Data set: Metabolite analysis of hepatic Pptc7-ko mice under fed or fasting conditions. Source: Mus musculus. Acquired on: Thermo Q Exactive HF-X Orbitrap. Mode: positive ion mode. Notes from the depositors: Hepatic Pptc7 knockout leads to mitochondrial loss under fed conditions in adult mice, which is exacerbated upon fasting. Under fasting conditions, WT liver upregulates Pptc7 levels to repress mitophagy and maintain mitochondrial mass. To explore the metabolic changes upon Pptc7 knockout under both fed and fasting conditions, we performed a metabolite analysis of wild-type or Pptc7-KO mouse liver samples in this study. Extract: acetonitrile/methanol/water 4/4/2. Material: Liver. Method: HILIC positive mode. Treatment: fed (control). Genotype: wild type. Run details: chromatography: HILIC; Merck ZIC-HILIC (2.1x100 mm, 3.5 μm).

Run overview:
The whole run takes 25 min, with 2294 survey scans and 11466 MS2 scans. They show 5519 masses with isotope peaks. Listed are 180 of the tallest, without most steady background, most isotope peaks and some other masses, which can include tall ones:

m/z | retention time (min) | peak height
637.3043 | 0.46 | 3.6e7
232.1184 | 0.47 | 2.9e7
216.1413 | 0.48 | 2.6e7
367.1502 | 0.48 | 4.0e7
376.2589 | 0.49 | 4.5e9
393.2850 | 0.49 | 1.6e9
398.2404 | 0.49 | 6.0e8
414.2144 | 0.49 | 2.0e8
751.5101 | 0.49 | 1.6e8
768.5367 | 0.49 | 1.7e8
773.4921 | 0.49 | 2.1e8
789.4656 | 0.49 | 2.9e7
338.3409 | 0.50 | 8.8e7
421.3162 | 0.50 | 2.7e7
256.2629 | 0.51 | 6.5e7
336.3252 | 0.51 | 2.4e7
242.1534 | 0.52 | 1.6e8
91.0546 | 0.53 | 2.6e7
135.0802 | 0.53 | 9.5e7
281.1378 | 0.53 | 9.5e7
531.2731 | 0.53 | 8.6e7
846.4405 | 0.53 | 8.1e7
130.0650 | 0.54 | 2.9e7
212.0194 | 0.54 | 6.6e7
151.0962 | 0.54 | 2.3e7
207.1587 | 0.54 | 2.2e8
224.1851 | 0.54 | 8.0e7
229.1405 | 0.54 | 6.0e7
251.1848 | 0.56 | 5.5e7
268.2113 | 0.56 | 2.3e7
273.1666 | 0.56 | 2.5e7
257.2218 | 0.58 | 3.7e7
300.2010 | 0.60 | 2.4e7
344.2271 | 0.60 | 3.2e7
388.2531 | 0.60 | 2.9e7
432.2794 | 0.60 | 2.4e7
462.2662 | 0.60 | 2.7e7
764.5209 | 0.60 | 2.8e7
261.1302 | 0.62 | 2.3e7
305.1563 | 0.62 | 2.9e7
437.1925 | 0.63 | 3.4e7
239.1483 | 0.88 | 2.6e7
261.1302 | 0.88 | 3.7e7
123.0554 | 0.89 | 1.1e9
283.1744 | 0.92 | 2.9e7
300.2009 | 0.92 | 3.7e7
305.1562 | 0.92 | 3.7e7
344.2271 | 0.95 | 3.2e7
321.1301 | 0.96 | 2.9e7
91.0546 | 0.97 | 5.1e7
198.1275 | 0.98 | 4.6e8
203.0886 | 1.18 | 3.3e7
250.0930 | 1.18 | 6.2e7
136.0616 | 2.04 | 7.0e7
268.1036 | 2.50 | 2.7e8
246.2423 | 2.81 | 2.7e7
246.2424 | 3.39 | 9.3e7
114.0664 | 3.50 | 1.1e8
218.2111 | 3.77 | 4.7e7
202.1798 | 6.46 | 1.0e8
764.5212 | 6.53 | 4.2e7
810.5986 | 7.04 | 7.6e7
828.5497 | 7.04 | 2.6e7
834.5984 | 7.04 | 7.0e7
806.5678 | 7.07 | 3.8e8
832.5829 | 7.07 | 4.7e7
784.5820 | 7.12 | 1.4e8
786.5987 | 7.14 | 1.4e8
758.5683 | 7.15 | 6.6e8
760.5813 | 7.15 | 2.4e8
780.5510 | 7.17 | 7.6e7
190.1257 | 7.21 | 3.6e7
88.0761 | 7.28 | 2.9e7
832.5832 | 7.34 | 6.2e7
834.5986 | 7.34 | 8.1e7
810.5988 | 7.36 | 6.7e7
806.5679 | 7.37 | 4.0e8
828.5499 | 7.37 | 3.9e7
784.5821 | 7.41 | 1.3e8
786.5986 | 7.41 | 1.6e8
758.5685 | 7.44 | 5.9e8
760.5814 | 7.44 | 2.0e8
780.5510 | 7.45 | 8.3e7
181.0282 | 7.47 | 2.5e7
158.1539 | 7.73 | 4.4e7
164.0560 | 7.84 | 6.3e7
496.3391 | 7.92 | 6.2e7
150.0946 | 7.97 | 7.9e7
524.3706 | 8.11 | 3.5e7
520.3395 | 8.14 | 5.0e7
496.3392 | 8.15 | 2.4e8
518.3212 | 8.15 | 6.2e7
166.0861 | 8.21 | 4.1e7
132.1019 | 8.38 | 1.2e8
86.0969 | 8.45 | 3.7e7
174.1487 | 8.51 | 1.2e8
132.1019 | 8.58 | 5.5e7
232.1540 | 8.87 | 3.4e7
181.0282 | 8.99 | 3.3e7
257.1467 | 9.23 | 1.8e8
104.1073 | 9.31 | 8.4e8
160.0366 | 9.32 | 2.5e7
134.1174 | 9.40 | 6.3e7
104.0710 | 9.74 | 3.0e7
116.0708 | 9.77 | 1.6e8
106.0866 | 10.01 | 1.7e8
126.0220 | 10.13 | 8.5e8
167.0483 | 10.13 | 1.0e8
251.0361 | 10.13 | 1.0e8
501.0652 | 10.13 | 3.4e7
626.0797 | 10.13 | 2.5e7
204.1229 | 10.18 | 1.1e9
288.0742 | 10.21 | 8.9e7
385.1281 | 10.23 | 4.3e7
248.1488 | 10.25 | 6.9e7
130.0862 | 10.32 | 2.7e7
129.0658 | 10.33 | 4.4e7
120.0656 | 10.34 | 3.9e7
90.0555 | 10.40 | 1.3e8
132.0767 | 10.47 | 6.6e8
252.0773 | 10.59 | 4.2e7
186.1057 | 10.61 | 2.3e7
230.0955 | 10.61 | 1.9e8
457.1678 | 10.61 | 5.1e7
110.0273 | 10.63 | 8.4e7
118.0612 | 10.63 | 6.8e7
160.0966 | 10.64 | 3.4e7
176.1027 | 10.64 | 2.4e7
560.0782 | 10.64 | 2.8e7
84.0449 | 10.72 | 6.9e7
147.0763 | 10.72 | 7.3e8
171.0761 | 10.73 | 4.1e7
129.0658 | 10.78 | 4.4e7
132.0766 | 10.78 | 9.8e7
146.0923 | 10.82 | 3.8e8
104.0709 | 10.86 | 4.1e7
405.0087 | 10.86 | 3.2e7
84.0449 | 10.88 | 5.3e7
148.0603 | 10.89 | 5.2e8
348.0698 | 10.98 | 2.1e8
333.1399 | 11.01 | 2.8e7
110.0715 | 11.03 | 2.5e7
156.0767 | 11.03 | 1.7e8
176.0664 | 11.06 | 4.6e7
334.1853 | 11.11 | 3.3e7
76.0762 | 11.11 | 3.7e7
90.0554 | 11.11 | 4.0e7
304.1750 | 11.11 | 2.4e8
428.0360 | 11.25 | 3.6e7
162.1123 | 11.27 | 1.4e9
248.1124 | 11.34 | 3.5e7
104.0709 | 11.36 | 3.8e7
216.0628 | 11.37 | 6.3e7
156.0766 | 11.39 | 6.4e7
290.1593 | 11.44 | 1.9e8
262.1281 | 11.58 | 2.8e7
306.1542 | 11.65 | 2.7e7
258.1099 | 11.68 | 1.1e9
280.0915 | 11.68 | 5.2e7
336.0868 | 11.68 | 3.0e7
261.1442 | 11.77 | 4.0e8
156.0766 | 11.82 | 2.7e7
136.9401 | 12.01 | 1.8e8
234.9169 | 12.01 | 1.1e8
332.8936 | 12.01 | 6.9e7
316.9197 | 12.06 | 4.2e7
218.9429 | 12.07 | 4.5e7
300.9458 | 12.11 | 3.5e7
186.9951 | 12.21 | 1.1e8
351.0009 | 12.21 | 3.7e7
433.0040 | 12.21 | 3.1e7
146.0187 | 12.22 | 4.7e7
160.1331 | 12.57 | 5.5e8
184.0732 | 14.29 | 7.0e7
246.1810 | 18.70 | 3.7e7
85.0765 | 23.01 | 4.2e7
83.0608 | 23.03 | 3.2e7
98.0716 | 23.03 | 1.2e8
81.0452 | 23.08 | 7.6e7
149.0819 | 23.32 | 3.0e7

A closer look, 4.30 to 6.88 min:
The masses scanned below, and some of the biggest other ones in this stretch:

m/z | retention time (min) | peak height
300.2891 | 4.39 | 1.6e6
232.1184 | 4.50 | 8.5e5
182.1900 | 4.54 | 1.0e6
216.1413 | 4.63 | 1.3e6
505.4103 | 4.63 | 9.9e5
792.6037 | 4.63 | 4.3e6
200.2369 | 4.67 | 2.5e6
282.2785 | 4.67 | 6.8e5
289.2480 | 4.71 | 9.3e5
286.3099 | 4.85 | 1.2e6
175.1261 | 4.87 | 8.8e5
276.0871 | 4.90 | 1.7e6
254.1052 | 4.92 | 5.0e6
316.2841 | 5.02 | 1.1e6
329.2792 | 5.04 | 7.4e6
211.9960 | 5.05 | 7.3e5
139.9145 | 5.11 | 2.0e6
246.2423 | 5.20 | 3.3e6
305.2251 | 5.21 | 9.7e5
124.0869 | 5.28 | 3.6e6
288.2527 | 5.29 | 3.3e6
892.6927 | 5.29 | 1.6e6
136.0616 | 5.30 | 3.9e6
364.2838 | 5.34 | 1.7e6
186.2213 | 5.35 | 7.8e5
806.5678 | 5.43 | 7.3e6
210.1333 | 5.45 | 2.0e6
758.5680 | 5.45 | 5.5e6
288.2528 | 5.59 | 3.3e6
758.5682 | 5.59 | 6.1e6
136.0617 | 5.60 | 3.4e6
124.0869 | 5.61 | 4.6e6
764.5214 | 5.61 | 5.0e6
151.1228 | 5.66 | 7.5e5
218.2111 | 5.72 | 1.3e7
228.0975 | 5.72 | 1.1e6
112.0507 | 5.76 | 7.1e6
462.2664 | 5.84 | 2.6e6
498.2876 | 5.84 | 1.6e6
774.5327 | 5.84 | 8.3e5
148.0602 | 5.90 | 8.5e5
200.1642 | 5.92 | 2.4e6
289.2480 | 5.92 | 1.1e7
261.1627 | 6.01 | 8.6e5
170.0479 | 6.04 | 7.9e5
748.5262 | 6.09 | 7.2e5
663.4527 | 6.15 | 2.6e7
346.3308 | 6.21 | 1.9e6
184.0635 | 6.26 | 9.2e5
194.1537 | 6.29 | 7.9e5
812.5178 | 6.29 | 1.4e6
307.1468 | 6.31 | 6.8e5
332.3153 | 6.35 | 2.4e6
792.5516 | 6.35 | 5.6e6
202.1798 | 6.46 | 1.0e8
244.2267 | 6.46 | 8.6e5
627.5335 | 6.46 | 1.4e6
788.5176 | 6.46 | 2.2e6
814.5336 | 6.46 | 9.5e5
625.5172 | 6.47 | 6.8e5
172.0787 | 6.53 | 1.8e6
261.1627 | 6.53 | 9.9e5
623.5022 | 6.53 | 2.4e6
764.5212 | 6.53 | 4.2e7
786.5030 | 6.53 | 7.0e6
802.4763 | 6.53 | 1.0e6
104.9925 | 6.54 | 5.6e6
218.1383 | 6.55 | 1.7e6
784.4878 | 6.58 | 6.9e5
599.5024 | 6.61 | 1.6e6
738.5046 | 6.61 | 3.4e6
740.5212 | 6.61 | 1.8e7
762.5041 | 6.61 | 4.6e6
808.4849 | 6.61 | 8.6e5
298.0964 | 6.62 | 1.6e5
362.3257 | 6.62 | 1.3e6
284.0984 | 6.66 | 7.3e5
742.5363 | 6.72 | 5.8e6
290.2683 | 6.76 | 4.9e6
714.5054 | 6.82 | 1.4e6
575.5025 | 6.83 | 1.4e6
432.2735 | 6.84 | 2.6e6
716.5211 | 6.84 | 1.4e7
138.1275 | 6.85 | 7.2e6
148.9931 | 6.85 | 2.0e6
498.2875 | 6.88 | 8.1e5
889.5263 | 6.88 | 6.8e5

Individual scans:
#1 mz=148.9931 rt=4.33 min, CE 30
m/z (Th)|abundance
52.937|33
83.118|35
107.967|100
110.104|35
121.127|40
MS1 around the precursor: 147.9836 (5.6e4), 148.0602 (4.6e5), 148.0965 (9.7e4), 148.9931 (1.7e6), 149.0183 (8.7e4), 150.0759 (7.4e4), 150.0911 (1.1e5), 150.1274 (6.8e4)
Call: Tentative composition C4H6ClN2S+. This scan alone may not settle the call.

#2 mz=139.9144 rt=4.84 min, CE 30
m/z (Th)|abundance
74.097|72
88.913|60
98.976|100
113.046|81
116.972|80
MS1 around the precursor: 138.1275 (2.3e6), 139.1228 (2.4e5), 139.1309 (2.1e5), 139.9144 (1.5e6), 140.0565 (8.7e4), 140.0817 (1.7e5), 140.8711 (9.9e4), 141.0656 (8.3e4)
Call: Likely inorganic or metal-containing ion.

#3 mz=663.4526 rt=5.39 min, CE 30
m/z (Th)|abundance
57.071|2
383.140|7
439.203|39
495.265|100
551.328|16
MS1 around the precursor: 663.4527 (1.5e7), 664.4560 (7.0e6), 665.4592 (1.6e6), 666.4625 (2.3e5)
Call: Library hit: Tris(2,4-di-tert-butylphenyl)phosphate; C42H63O4P; [M+H]+; CC(C)(C)c1ccc(OP(=O)(Oc2ccc(C(C)(C)C)cc2C(C)(C)C)Oc2ccc(C(C)(C)C)cc2C(C)(C)C)c(C(C)(C)C)c1. Stereochemistry is not determined. Compound class: Organic acids and derivatives > Organic phosphoric acids and derivatives.
Peak assignments:
  m/z 383.140 C22H24O4P+
  m/z 439.203 C26H32O4P+
  m/z 495.265 C30H40O4P+
  m/z 551.328 C34H48O4P+

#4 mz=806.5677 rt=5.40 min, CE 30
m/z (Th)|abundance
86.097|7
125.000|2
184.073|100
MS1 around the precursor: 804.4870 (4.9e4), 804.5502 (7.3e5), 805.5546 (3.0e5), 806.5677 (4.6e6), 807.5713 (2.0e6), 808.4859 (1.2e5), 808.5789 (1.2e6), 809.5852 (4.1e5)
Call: [M+H]+ of PC 38:6, C46H80NO8P (rule-based lipid annotation). Only the total of carbons and double bonds is known.
Peak assignments:
  m/z 86.097 C5H12N+
  m/z 184.073 C5H15NO4P+

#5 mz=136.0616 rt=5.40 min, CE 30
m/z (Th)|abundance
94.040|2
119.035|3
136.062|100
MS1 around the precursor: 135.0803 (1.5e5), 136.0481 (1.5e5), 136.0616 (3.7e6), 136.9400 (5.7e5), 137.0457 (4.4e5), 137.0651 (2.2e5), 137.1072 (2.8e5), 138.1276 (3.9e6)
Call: The ion is C5H6N5+.
Peak assignments:
  m/z 94.040 C4H4N3+
  m/z 119.035 C5H3N4+
  m/z 136.062 C5H6N5+ (precursor)

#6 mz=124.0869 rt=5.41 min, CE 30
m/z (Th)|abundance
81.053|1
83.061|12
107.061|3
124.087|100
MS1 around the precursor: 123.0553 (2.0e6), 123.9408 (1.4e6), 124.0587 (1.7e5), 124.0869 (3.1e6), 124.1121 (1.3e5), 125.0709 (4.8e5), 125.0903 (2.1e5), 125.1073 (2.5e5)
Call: The ion is C6H10N3+.
Peak assignments:
  m/z 83.061 C4H7N2+
  m/z 107.061 C6H7N2+
  m/z 124.087 C6H10N3+ (precursor)

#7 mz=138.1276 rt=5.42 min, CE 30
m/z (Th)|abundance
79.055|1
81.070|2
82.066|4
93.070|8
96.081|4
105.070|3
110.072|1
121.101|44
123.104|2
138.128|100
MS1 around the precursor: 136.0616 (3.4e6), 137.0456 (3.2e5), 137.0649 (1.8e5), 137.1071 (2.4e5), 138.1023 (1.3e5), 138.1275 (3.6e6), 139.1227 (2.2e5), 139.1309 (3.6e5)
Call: The ion is C9H16N+.
Peak assignments:
  m/z 81.070 C6H9+
  m/z 82.066 C5H8N+
  m/z 93.070 C7H9+
  m/z 96.081 C6H10N+
  m/z 121.101 C9H13+
  m/z 138.128 C9H16N+ (precursor)

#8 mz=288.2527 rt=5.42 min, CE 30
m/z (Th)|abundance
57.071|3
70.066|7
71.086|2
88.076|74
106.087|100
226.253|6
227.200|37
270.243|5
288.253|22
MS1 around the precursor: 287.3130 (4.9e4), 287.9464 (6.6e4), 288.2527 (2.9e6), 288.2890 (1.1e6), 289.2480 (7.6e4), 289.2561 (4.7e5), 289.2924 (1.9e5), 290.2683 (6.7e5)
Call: C16H33NO3, seen as [M+H]+. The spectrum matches Lauryl diethanolamide, C(=O)(CCCCCCCCCCC)N(CCO)CCO (MSI level 2). Chain, branch and double-bond positions are not determined. Belongs to Lipids and lipid-like molecules > Fatty Acyls.
Peak assignments:
  m/z 70.066 C4H8N+
  m/z 71.086 C5H11+
  m/z 88.076 C4H10NO+
  m/z 106.087 C4H12NO2+
  m/z 227.200 C14H27O2+
  m/z 270.243 C16H32NO2+
  m/z 288.253 C16H34NO3+ (precursor)

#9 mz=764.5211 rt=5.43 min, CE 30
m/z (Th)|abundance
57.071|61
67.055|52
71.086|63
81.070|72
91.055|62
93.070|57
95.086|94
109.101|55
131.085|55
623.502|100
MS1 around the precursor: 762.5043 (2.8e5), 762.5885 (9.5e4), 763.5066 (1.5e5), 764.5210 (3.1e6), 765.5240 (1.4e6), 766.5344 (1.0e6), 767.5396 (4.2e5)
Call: [M+H]+ of PE 38:6, C43H74NO8P (rule-based lipid annotation). Only the total of carbons and double bonds is known.
Peak assignments:
  m/z 57.071 C4H9+
  m/z 67.055 C5H7+
  m/z 71.086 C5H11+
  m/z 81.070 C6H9+
  m/z 91.055 C7H7+
  m/z 93.070 C7H9+
  m/z 95.086 C7H11+
  m/z 109.101 C8H13+
  m/z 131.085 C10H11+

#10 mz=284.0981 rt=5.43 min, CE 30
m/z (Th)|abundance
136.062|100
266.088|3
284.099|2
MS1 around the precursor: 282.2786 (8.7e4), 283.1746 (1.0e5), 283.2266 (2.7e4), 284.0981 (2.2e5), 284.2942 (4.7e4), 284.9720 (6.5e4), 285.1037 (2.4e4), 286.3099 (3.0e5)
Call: Ion C10H14N5O5+, likely [M+H]+ of C10H13N5O5; structure open. Class: Purine nucleosides.
Peak assignments:
  m/z 136.062 C5H6N5+
  m/z 284.099 C10H14N5O5+ (precursor)

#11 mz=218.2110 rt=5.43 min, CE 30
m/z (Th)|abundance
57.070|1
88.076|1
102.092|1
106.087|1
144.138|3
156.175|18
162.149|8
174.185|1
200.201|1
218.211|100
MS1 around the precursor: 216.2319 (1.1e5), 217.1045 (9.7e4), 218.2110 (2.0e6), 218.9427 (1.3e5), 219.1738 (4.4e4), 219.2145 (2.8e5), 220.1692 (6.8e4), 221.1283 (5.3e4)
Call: The ion is C12H28NO2+. Class: Organonitrogen compounds.
Peak assignments:
  m/z 88.076 C4H10NO+
  m/z 102.092 C5H12NO+
  m/z 106.087 C4H12NO2+
  m/z 144.138 C8H18NO+
  m/z 156.175 C10H22N+
  m/z 162.149 C8H20NO2+
  m/z 174.185 C10H24NO+
  m/z 200.201 C12H26NO+
  m/z 218.211 C12H28NO2+ (precursor)

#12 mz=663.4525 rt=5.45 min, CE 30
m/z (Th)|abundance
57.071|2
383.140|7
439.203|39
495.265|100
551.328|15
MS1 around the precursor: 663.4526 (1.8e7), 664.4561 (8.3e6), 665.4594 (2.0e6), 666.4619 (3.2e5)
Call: Level 2: Tris(2,4-di-tert-butylphenyl)phosphate | C42H63O4P | [M+H]+ | CC(C)(C)c1ccc(OP(=O)(Oc2ccc(C(C)(C)C)cc2C(C)(C)C)Oc2ccc(C(C)(C)C)cc2C(C)(C)C)c(C(C)(C)C)c1 A positional isomer or stereoisomer could give the same spectrum. (Organic phosphoric acids and derivatives).
Peak assignments:
  m/z 383.140 C22H24O4P+
  m/z 439.203 C26H32O4P+
  m/z 495.265 C30H40O4P+
  m/z 551.328 C34H48O4P+

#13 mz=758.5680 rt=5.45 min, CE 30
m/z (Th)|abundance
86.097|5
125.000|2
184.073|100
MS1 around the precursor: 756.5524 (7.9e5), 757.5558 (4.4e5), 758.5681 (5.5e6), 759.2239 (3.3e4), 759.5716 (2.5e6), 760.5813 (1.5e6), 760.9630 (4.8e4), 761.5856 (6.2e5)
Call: [M+H]+ of PC 34:2, C42H80NO8P.
Peak assignments:
  m/z 86.097 C5H12N+
  m/z 184.073 C5H15NO4P+

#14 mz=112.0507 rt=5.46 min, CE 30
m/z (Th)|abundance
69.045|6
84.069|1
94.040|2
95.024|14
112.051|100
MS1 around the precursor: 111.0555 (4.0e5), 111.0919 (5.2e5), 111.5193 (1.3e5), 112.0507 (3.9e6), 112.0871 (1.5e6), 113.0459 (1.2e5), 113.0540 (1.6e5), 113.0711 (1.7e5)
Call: The ion is C4H6N3O+. Class: Diazines. Possibly formed in the source.
Peak assignments:
  m/z 69.045 C3H5N2+
  m/z 94.040 C4H4N3+
  m/z 95.024 C4H3N2O+
  m/z 112.051 C4H6N3O+ (precursor)

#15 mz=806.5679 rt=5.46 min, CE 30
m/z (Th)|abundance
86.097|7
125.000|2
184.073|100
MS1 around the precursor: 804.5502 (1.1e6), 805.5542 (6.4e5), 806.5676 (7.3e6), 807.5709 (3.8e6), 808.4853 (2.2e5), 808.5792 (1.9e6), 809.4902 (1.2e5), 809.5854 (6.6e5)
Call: phosphatidylcholine; PC 38:6; C46H80NO8P; [M+H]+.
Peak assignments:
  m/z 86.097 C5H12N+
  m/z 184.073 C5H15NO4P+

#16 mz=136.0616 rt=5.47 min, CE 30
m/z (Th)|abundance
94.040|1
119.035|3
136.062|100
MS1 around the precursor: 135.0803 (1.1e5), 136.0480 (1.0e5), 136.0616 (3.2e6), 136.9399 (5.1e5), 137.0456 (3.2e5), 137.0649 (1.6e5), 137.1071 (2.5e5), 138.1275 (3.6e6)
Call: The ion is C5H6N5+. Possibly formed in the source.
Peak assignments:
  m/z 94.040 C4H4N3+
  m/z 119.035 C5H3N4+
  m/z 136.062 C5H6N5+ (precursor)

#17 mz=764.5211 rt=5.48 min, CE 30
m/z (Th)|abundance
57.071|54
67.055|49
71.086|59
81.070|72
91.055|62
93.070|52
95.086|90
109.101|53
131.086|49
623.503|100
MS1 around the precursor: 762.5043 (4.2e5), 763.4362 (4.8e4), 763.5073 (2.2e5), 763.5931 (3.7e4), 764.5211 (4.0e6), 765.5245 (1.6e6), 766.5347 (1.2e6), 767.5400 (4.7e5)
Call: Lipid: PE 38:6 (C43H74NO8P, [M+H]+).
Peak assignments:
  m/z 57.071 C4H9+
  m/z 67.055 C5H7+
  m/z 71.086 C5H11+
  m/z 81.070 C6H9+
  m/z 91.055 C7H7+
  m/z 93.070 C7H9+
  m/z 95.086 C7H11+
  m/z 109.101 C8H13+
  m/z 131.086 C10H11+

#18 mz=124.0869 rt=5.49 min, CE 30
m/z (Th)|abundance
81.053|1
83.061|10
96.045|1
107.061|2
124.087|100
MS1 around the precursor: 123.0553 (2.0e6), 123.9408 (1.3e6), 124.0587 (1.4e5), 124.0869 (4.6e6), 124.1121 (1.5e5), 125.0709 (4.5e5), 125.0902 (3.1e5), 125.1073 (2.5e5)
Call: The ion is C6H10N3+.
Peak assignments:
  m/z 83.061 C4H7N2+
  m/z 107.061 C6H7N2+
  m/z 124.087 C6H10N3+ (precursor)

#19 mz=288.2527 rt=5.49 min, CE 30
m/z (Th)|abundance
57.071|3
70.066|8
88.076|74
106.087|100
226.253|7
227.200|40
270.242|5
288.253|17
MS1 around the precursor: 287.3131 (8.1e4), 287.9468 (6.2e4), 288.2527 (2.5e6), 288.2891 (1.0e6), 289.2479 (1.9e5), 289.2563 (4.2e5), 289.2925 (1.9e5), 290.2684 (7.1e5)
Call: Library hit: Lauryl diethanolamide; C16H33NO3; [M+H]+; N(CCO)(CCO)C(=O)CCCCCCCCCCC. Branching and double-bond position are not determined by this spectrum. Class: Lipids and lipid-like molecules / Fatty Acyls.
Peak assignments:
  m/z 70.066 C4H8N+
  m/z 88.076 C4H10NO+
  m/z 106.087 C4H12NO2+
  m/z 227.200 C14H27O2+
  m/z 270.242 C16H32NO2+
  m/z 288.253 C16H34NO3+ (precursor)

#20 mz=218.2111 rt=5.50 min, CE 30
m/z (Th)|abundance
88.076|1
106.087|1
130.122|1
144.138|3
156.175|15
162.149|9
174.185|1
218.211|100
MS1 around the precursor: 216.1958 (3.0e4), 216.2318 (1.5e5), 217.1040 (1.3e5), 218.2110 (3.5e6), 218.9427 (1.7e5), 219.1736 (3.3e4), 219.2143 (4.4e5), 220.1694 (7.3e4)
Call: The ion is C12H28NO2+.
Peak assignments:
  m/z 88.076 C4H10NO+
  m/z 106.087 C4H12NO2+
  m/z 144.138 C8H18NO+
  m/z 156.175 C10H22N+
  m/z 162.149 C8H20NO2+
  m/z 174.185 C10H24NO+
  m/z 218.211 C12H28NO2+ (precursor)

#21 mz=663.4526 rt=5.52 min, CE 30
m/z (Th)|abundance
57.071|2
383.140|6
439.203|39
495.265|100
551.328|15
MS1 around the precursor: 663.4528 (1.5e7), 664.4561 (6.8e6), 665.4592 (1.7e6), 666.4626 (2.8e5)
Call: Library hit: Tris(2,4-di-tert-butylphenyl)phosphate; C42H63O4P; [M+H]+; O(c1ccc(C(C)(C)C)cc1C(C)(C)C)P(=O)(Oc1ccc(C(C)(C)C)cc1C(C)(C)C)Oc1ccc(C(C)(C)C)cc1C(C)(C)C. Belongs to Organic acids and derivatives / Organic phosphoric acids and derivatives.
Peak assignments:
  m/z 383.140 C22H24O4P+
  m/z 439.203 C26H32O4P+
  m/z 495.265 C30H40O4P+
  m/z 551.328 C34H48O4P+

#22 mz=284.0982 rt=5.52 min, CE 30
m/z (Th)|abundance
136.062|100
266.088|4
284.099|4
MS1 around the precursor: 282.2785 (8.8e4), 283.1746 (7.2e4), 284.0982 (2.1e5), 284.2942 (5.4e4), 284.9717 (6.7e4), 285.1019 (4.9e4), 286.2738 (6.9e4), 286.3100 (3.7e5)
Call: Ion C10H14N5O5+, likely [M+H]+ of C10H13N5O5; structure open. Class: Purine nucleosides.
Peak assignments:
  m/z 136.062 C5H6N5+
  m/z 284.099 C10H14N5O5+ (precursor)

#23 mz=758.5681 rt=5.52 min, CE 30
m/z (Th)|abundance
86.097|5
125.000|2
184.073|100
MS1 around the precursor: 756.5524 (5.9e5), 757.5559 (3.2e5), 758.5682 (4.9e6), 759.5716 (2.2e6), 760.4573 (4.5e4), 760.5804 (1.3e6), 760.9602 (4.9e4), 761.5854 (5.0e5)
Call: [M+H]+ of PC 34:2, C42H80NO8P.
Peak assignments:
  m/z 86.097 C5H12N+
  m/z 184.073 C5H15NO4P+

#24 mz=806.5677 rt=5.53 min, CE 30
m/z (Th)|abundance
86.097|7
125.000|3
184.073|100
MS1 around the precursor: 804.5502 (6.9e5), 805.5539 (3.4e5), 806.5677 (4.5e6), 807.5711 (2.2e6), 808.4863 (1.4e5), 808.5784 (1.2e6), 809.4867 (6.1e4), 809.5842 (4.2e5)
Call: PC 38:6, C46H80NO8P, [M+H]+; phosphatidylcholine by its class-specific fragments.
Peak assignments:
  m/z 86.097 C5H12N+
  m/z 184.073 C5H15NO4P+

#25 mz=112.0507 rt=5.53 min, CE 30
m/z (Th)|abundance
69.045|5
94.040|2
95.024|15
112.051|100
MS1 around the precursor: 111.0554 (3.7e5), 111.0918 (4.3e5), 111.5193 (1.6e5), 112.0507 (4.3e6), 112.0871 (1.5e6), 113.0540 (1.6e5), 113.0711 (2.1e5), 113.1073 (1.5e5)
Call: The ion is C4H6N3O+. Possibly formed in the source.
Peak assignments:
  m/z 69.045 C3H5N2+
  m/z 94.040 C4H4N3+
  m/z 95.024 C4H3N2O+
  m/z 112.051 C4H6N3O+ (precursor)

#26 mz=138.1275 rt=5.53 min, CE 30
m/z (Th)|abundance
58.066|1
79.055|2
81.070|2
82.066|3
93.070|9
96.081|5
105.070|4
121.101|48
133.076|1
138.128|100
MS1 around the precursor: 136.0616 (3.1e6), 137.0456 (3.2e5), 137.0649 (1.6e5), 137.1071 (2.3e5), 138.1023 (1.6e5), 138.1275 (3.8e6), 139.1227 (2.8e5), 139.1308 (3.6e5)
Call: The ion is C9H16N+.
Peak assignments:
  m/z 79.055 C6H7+
  m/z 82.066 C5H8N+
  m/z 93.070 C7H9+
  m/z 96.081 C6H10N+
  m/z 121.101 C9H13+
  m/z 138.128 C9H16N+ (precursor)

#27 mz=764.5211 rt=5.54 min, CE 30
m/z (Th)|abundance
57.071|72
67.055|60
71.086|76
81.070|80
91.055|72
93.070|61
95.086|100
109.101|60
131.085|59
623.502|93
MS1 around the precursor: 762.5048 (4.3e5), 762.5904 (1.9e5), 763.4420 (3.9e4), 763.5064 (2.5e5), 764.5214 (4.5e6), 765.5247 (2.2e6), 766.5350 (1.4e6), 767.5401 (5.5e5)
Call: Lipid: PE 38:6 (C43H74NO8P, [M+H]+).
Peak assignments:
  m/z 57.071 C4H9+
  m/z 67.055 C5H7+
  m/z 71.086 C5H11+
  m/z 81.070 C6H9+
  m/z 91.055 C7H7+
  m/z 93.070 C7H9+
  m/z 95.086 C7H11+
  m/z 109.101 C8H13+
  m/z 131.085 C10H11+

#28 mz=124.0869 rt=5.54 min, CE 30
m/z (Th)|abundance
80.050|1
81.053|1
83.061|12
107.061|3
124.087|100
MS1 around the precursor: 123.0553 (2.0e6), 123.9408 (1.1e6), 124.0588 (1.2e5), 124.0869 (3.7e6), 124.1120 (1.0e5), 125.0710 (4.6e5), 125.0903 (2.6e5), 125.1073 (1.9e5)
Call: The ion is C6H10N3+.
Peak assignments:
  m/z 80.050 C5H6N+
  m/z 83.061 C4H7N2+
  m/z 107.061 C6H7N2+
  m/z 124.087 C6H10N3+ (precursor)

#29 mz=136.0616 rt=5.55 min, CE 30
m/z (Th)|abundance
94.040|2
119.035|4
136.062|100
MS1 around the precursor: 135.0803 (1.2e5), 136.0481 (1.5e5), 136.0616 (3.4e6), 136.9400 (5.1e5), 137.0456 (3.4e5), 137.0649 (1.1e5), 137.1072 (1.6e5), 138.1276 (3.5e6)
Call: The ion is C5H6N5+. Possibly formed in the source.
Peak assignments:
  m/z 94.040 C4H4N3+
  m/z 119.035 C5H3N4+
  m/z 136.062 C5H6N5+ (precursor)

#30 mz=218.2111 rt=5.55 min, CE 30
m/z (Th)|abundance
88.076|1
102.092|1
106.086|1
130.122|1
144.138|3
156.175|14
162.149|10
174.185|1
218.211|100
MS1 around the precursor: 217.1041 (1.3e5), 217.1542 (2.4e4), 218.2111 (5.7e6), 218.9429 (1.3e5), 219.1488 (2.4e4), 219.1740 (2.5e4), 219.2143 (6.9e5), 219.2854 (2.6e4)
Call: The ion is C12H28NO2+.
Peak assignments:
  m/z 88.076 C4H10NO+
  m/z 106.086 C4H12NO2+
  m/z 130.122 C7H16NO+
  m/z 144.138 C8H18NO+
  m/z 156.175 C10H22N+
  m/z 162.149 C8H20NO2+
  m/z 174.185 C10H24NO+
  m/z 218.211 C12H28NO2+ (precursor)

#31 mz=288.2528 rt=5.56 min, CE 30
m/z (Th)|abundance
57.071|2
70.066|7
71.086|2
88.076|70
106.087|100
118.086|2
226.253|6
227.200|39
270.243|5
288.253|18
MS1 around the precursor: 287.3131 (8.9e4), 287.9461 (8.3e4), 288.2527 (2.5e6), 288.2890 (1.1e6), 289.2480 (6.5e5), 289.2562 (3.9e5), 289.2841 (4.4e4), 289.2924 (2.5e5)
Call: C16H33NO3, seen as [M+H]+. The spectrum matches Lauryl diethanolamide, CCCCCCCCCCCC(=O)N(CCO)CCO (MSI level 2). Chain, branch and double-bond positions are not determined. (Lipids and lipid-like molecules / Fatty Acyls).
Peak assignments:
  m/z 70.066 C4H8N+
  m/z 71.086 C5H11+
  m/z 88.076 C4H10NO+
  m/z 106.087 C4H12NO2+
  m/z 227.200 C14H27O2+
  m/z 270.243 C16H32NO2+
  m/z 288.253 C16H34NO3+ (precursor)

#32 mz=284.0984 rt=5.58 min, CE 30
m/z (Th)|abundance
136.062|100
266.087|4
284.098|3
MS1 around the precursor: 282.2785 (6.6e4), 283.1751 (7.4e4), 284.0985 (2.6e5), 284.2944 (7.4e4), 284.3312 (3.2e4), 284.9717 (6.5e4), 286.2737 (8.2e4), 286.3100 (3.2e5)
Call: Ion C10H14N5O5+, likely [M+H]+ of C10H13N5O5; structure open. Class: Purine nucleosides.
Peak assignments:
  m/z 136.062 C5H6N5+
  m/z 284.098 C10H14N5O5+ (precursor)

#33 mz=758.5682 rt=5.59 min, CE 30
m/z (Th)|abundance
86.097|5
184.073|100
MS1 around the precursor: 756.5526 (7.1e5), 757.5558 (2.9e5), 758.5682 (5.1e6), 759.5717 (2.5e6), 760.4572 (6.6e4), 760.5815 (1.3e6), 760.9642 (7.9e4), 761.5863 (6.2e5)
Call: [M+H]+ of PC 34:2, C42H80NO8P.
Peak assignments:
  m/z 86.097 C5H12N+
  m/z 184.073 C5H15NO4P+

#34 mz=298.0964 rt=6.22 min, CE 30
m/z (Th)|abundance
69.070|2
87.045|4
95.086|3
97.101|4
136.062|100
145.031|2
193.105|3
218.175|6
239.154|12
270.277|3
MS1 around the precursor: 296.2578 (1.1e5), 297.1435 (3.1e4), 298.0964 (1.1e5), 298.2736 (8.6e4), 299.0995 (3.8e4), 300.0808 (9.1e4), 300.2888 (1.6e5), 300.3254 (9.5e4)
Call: Fragments with one fitting formula: 136.062 C5H6N5+. Commonly read as 136.062 (protonated adenine), though other structures fit.

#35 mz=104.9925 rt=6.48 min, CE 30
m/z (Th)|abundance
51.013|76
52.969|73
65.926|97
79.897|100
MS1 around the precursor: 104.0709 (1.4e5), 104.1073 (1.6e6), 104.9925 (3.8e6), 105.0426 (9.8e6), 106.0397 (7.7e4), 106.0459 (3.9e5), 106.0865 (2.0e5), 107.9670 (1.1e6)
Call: Likely inorganic or metal-containing ion. The spectrum may be mixed.

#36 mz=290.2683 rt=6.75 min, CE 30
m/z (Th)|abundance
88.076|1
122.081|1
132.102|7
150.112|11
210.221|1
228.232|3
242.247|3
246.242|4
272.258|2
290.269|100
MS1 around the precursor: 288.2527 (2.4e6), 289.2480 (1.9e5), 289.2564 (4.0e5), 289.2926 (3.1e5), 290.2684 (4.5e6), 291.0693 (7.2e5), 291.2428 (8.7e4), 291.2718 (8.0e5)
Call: [M]+ of C16H36NO3; a weak lead is decyl-tris(2-hydroxyethyl)azanium, CCCCCCCCCC[N+](CCO)(CCO)CCO or something close to it. Class: Organonitrogen compounds.
Peak assignments:
  m/z 88.076 C4H10NO+
  m/z 122.081 C4H12NO3+
  m/z 132.102 C6H14NO2+
  m/z 150.112 C6H16NO3+
  m/z 210.221 C14H28N+
  m/z 228.232 C14H30NO+
  m/z 242.247 C15H32NO+
  m/z 246.242 C14H32NO2+
  m/z 272.258 C16H34NO2+
  m/z 290.269 C16H36NO3+ (precursor)

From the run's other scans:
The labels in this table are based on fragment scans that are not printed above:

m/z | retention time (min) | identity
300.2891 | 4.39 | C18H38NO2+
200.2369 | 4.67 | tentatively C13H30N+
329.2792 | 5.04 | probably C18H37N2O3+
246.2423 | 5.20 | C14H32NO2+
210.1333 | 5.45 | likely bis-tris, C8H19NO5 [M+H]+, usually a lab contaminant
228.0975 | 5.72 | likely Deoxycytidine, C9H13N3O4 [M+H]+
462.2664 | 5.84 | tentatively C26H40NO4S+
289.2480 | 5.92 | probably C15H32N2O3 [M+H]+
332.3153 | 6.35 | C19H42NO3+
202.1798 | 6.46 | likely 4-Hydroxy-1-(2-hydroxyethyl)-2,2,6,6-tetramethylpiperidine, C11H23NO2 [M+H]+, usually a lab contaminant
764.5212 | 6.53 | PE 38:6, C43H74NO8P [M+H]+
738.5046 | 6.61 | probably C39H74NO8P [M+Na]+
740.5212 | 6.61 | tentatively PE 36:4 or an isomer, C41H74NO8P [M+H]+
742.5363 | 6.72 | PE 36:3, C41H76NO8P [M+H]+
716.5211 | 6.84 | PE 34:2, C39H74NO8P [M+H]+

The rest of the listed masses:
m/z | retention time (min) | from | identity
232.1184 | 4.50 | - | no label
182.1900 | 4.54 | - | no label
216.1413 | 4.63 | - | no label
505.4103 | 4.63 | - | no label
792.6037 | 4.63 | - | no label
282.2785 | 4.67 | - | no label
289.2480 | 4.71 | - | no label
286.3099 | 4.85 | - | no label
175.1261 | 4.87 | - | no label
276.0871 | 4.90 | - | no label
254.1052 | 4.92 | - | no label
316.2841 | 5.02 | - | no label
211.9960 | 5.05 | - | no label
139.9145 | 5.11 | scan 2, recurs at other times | probably an inorganic or metal-containing ion (perhaps background, or a peak's tail)
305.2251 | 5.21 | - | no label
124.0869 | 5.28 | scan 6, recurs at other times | C6H10N3+ (perhaps background, or a peak's tail)
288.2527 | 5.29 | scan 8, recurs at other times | putatively Lauryl diethanolamide or an isomer, C16H33NO3 [M+H]+, usually a lab contaminant (perhaps background, or a peak's tail)
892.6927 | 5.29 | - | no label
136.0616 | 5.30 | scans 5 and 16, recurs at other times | C5H6N5+ (perhaps background, or a peak's tail)
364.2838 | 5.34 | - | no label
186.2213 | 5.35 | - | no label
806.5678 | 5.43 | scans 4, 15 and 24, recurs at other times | PC 38:6, C46H80NO8P [M+H]+ (perhaps background, or a peak's tail)
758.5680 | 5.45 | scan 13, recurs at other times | PC 34:2, C42H80NO8P [M+H]+ (perhaps background, or a peak's tail)
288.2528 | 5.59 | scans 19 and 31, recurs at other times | putatively Lauryl diethanolamide or an isomer, C16H33NO3 [M+H]+, usually a lab contaminant (perhaps background, or a peak's tail)
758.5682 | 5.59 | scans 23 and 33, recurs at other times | PC 34:2, C42H80NO8P [M+H]+ (perhaps background, or a peak's tail)
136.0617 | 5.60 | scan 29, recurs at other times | C5H6N5+ (perhaps background, or a peak's tail)
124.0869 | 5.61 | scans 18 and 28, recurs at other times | C6H10N3+ (perhaps background, or a peak's tail)
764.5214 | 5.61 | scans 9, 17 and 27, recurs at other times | PE 38:6, C43H74NO8P [M+H]+ (perhaps background, or a peak's tail)
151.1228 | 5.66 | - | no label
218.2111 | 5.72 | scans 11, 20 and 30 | C12H28NO2+
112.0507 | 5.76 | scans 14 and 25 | C4H6N3O+
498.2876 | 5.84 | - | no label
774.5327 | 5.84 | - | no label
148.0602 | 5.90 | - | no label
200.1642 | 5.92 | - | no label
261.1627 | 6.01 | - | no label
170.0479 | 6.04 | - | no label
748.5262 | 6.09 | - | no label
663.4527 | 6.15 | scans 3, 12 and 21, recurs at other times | putatively Tris(2,4-di-tert-butylphenyl)phosphate, C42H63O4P [M+H]+, usually a lab contaminant (perhaps background, or a peak's tail)
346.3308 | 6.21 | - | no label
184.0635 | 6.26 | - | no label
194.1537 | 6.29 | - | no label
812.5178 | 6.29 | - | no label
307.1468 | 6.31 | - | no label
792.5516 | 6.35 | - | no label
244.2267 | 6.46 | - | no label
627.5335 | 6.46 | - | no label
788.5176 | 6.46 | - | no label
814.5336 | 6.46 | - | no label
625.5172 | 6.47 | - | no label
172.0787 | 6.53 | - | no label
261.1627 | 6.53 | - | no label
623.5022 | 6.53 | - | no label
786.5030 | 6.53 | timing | probably [M+Na]+ of the molecule that gives 764.5212 (PE 38:6)
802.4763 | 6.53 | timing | probably [M+K]+ of the molecule that gives 764.5212 (PE 38:6)
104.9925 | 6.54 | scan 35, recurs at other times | probably an inorganic or metal-containing ion (perhaps background, or a peak's tail)
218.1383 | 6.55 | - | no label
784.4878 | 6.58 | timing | probably [M+2Na-H]+ of the molecule that gives 740.5212 (tentatively PE 36:4 or an isomer)
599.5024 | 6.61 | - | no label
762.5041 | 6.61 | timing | probably [M+Na]+ of the molecule that gives 740.5212 (tentatively PE 36:4 or an isomer)
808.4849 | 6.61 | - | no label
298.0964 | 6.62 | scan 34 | no label
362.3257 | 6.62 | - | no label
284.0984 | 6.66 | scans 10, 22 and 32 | probably C10H13N5O5 [M+H]+
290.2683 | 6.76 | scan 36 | tentatively decyl-tris(2-hydroxyethyl)azanium or an isomer, C16H36NO3 [M]+, usually a lab contaminant
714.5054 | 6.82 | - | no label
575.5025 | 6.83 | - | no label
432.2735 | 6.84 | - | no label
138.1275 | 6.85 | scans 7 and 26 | C9H16N+
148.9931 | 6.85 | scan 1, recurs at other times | tentatively C4H6ClN2S+ (perhaps background, or a peak's tail)
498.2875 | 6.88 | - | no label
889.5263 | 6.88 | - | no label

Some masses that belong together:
- At 6.53 min, 3 masses probably come from one molecule, PE 38:6 (C43H74NO8P): 764.5212 [M+H]+, 786.5030 [M+Na]+ and 802.4763 [M+K]+.
- At 6.61 min, 3 masses probably come from one molecule, tentatively PE 36:4 or an isomer (C41H74NO8P): 740.5212 [M+H]+, 762.5041 [M+Na]+ and 784.4878 [M+2Na-H]+.